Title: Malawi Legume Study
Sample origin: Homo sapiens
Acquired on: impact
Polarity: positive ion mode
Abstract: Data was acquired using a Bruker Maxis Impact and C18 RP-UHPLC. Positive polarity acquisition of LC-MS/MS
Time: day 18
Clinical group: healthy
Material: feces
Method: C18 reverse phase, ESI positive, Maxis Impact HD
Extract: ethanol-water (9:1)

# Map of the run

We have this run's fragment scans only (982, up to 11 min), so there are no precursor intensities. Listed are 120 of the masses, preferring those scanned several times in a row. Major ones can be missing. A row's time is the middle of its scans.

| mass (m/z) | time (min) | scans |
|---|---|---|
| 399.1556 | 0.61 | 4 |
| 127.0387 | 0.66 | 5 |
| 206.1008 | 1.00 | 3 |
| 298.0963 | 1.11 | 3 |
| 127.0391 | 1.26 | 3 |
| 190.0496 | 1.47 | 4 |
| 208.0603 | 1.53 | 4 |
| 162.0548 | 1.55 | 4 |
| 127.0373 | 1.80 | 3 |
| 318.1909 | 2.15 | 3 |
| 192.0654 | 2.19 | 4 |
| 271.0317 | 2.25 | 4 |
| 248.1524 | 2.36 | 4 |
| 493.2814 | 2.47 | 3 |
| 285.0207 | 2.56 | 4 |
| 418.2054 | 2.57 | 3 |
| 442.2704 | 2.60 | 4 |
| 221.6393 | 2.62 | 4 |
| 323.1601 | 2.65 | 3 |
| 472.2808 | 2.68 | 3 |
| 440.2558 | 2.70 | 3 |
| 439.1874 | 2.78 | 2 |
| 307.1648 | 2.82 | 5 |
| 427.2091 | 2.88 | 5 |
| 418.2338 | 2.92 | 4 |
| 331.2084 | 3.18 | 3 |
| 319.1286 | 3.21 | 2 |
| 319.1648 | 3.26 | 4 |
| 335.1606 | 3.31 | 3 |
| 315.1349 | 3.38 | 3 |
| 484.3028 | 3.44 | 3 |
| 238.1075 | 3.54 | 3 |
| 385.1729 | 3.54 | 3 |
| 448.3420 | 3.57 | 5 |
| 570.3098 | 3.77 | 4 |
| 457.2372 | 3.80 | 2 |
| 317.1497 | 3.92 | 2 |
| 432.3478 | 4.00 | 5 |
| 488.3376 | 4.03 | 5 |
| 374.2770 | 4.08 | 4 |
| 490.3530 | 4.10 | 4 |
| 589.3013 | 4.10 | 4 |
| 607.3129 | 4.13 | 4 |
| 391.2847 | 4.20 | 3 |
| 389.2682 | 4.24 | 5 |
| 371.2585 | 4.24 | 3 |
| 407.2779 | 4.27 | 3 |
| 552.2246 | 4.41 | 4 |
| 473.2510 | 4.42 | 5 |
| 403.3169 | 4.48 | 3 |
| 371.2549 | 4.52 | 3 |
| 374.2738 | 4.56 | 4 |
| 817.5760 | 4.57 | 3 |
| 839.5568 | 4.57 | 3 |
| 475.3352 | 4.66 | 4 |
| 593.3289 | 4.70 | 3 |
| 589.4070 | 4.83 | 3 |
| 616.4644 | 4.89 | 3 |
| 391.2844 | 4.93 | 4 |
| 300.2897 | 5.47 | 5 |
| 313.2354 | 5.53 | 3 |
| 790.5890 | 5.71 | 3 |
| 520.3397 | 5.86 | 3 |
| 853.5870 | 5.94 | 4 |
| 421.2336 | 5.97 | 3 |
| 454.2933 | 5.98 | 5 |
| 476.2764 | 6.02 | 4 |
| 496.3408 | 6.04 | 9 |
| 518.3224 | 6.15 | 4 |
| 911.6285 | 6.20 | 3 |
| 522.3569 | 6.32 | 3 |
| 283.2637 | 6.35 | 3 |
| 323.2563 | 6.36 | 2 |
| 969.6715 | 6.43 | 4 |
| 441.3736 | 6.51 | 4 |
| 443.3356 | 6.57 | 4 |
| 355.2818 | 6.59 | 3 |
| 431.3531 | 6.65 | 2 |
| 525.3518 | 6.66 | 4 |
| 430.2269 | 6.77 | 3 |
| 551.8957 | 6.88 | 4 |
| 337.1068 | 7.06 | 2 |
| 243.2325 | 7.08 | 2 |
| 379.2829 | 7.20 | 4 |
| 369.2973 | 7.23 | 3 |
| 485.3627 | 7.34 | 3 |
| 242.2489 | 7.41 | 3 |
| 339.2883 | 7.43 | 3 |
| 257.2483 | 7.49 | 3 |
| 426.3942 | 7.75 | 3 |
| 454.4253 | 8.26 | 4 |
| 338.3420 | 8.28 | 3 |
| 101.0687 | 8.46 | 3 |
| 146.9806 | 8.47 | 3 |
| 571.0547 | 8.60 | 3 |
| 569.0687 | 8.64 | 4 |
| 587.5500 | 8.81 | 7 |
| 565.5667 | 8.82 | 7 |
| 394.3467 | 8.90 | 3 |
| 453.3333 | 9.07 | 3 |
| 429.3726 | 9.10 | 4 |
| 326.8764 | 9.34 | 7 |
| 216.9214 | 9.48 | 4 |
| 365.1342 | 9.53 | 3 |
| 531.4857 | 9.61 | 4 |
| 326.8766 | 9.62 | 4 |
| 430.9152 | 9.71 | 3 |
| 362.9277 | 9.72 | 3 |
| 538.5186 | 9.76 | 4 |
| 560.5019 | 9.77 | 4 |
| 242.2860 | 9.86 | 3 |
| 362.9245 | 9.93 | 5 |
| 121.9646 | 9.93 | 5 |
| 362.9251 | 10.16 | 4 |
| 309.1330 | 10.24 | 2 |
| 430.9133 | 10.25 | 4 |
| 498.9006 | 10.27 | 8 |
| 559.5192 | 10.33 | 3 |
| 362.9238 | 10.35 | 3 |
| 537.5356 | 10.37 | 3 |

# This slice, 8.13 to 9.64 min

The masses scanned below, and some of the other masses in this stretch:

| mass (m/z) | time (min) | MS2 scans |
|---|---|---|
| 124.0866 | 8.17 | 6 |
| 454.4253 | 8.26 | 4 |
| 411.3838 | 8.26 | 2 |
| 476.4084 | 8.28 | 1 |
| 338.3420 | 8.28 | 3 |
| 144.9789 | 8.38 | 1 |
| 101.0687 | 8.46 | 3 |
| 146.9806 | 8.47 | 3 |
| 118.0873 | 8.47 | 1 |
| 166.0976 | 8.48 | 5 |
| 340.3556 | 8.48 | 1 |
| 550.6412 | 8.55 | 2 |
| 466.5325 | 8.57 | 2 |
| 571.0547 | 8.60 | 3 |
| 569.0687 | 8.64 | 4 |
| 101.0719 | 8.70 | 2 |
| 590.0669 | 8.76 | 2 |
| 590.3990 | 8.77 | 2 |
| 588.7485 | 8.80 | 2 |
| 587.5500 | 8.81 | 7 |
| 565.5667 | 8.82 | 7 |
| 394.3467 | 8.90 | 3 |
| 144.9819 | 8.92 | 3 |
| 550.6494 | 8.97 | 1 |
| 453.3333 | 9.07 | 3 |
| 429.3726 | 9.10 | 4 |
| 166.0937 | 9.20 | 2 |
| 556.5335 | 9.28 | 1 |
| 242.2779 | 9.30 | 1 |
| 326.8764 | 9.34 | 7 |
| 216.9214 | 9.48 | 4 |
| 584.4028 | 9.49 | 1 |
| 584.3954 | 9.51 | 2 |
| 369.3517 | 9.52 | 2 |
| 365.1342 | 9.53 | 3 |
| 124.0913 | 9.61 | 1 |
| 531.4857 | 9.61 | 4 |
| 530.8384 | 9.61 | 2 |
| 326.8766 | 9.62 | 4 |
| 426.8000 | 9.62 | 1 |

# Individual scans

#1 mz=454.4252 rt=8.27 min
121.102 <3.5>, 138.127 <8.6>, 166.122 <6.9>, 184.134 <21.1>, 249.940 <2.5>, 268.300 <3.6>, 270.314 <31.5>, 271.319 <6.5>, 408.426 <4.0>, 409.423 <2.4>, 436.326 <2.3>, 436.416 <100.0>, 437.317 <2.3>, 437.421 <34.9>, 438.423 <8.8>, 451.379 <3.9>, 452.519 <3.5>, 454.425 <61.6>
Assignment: Tentatively 10-(octadecylamino)-10-oxodecanoic acid, CCCCCCCCCCCCCCCCCCNC(=O)CCCCCCCCC(=O)O or a related isomer (C28H55NO3, [M+H]+). (p = 0.66).
Peak assignments:
- 138.127 C9H16N+
- 166.122 C10H16NO+
- 184.134 C10H18NO2+
- 270.314 C18H40N+ loss of C10H16O3
- 436.416 C28H54NO2+ loss of H2O
- 454.425 C28H56NO3+ (precursor)

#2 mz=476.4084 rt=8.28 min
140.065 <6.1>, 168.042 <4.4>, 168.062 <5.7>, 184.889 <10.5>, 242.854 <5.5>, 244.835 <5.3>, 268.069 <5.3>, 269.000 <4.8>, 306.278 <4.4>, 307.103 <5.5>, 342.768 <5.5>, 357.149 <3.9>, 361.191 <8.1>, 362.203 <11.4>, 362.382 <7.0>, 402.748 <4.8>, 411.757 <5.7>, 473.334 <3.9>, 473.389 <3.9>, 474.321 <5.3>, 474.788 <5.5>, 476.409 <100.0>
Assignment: Appears at about the same time as scan 1, and the two masses fit one molecule, C28H55NO3, as [M+H]+ there and [M+Na]+ here. So this ion is probably C28H55NNaO3+.

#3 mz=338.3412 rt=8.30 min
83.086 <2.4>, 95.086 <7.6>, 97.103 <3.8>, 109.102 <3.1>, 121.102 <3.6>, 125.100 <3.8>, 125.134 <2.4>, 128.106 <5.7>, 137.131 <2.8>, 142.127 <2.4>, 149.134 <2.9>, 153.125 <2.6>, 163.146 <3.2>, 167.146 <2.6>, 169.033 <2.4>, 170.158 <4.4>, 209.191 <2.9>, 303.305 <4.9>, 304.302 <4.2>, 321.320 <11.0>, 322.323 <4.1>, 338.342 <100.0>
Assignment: Composition C22H44NO+; not identified further.

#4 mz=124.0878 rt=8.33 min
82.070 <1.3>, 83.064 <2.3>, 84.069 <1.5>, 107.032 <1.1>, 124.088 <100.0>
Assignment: Tentative composition C6H10N3+.

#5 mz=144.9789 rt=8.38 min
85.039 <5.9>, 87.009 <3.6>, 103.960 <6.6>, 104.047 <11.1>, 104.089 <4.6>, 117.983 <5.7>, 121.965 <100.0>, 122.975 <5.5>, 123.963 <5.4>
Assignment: Reads as inorganic or metal-containing ion. (p = 0.80)

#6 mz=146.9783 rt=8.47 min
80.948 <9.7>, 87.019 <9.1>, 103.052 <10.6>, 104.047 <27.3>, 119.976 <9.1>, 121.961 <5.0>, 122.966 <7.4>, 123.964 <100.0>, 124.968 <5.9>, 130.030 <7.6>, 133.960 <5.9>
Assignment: Reads as inorganic or metal-containing ion. (p = 0.80)

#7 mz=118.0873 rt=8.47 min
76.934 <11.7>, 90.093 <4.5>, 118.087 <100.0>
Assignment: Tentative composition C5H12NO2+. A better scan would help confirm this.

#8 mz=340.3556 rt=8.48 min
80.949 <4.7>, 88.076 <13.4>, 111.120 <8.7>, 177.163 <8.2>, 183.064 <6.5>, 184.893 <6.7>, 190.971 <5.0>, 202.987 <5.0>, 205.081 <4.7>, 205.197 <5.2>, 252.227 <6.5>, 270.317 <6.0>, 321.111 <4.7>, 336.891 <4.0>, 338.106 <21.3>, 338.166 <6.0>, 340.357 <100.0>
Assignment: Tentative composition C22H46NO+. A better scan would help confirm this.

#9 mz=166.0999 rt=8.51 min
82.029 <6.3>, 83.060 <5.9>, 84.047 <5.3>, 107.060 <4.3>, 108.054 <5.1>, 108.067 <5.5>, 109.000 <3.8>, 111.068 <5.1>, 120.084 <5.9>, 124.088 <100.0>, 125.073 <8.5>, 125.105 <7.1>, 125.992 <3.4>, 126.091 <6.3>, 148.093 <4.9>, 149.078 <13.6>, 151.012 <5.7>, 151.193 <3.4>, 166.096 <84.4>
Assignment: Neutral losses: C2H2O to 124.088. No confident formula. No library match.

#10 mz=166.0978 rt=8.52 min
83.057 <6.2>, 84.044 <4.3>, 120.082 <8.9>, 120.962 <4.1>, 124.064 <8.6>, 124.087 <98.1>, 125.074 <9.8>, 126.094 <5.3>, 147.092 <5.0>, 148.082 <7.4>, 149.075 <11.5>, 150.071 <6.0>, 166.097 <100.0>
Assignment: Tentative composition C8H12N3O+. A better scan would help confirm this. (p = 0.77).
Peak assignments:
- 84.044 C4H6NO+ loss of C4H6N2
- 124.087 C6H10N3+ loss of C2H2O
- 166.097 C8H12N3O+ (precursor)

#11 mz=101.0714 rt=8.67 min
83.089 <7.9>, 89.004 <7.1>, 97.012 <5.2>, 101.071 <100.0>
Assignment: Tentative composition C4H9N2O+.

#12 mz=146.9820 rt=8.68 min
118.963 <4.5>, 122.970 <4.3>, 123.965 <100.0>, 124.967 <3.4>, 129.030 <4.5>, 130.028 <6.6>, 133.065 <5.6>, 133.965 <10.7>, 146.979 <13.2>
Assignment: Reads as inorganic or metal-containing ion. (p = 0.80)

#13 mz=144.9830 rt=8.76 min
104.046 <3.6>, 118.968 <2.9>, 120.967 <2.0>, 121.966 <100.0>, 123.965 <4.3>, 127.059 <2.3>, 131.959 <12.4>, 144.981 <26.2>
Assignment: Reads as inorganic or metal-containing ion. (p = 0.80)

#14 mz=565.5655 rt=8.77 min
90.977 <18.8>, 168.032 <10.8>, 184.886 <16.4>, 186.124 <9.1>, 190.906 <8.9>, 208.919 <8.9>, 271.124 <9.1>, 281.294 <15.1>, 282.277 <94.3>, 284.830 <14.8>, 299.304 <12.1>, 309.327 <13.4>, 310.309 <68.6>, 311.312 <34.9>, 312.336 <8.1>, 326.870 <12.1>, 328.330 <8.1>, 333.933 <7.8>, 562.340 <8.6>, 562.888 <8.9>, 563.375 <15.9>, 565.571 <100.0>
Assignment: Tentative composition C36H73N2O2+. A better scan would help confirm this. (p = 0.75).
Peak assignments:
- 281.294 C18H37N2+
- 282.277 C18H36NO+
- 299.304 C18H39N2O+
- 309.327 C20H41N2+
- 310.309 C20H40NO+
- 565.571 C36H73N2O2+ (precursor)
Structure candidates for C36H72N2O2 [M+H]+, most likely first:
- N-[2-(hexadecanoylamino)ethyl]octadecanamide, CCCCCCCCCCCCCCCCCC(=O)NCCNC(=O)CCCCCCCCCCCCCCC: 29%
- N-[4-(hexadecanoylamino)butyl]hexadecanamide, CCCCCCCCCCCCCCCC(=O)NCCCCNC(=O)CCCCCCCCCCCCCCC: 13%
- other: 58%

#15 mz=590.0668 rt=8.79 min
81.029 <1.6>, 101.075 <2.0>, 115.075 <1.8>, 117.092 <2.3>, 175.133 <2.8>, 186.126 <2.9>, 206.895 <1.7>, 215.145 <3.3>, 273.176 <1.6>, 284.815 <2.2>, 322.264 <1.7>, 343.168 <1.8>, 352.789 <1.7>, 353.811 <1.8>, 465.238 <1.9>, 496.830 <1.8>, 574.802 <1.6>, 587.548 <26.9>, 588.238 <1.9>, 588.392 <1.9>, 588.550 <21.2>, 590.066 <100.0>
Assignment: Reads as inorganic or metal-containing ion. (p = 0.80)

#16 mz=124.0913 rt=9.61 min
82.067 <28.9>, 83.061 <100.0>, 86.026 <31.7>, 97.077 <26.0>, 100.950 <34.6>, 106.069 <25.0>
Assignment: No confident formula. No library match.

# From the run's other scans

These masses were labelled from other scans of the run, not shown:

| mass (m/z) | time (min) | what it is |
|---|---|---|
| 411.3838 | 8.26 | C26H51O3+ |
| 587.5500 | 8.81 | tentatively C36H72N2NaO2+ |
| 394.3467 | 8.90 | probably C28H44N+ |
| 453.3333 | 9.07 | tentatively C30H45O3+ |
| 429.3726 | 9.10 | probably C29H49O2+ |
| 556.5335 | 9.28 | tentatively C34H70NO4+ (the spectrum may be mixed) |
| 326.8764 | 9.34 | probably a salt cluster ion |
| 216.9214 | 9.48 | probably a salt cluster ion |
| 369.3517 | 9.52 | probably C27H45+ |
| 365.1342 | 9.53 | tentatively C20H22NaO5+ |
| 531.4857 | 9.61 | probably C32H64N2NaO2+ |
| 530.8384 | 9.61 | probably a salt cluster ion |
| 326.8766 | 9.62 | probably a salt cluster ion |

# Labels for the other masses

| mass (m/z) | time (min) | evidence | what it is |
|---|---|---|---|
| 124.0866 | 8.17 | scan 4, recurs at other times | tentatively C6H10N3+ (perhaps background, or a peak's tail) |
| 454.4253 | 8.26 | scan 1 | tentatively 10-(octadecylamino)-10-oxodecanoic acid or an isomer, C28H55NO3 [M+H]+, usually a lab contaminant |
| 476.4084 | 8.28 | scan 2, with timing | probably [M+Na]+ of the molecule that gives 454.4253 (tentatively 10-(octadecylamino)-10-oxodecanoic acid or an isomer), usually a lab contaminant |
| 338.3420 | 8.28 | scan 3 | probably C22H44NO+ |
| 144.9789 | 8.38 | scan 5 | probably an inorganic or metal-containing ion |
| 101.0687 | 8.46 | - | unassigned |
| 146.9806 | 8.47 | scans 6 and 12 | probably an inorganic or metal-containing ion |
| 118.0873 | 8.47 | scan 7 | tentatively C5H12NO2+ |
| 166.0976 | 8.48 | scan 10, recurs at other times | tentatively C8H12N3O+ (perhaps background, or a peak's tail) |
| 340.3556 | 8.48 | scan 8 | tentatively C22H46NO+ |
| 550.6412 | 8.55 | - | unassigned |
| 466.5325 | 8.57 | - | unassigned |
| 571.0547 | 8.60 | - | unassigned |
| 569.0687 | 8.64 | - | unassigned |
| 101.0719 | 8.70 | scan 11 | tentatively C4H9N2O+ |
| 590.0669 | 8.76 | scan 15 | probably an inorganic or metal-containing ion |
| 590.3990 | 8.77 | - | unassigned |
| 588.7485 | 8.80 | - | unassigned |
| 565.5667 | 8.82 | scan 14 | tentatively C36H73N2O2+ |
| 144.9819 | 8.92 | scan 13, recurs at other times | probably an inorganic or metal-containing ion (perhaps background, or a peak's tail) |
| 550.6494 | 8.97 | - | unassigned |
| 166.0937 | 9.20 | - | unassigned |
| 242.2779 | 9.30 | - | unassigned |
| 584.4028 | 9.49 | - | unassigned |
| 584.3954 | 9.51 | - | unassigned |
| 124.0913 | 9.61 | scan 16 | unassigned |
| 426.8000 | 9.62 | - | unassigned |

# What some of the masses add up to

- At 8.26 min, 2 masses probably come from one molecule, tentatively 10-(octadecylamino)-10-oxodecanoic acid or an isomer (C28H55NO3), usually a lab contaminant: 454.4253 [M+H]+ and 476.4084 [M+Na]+.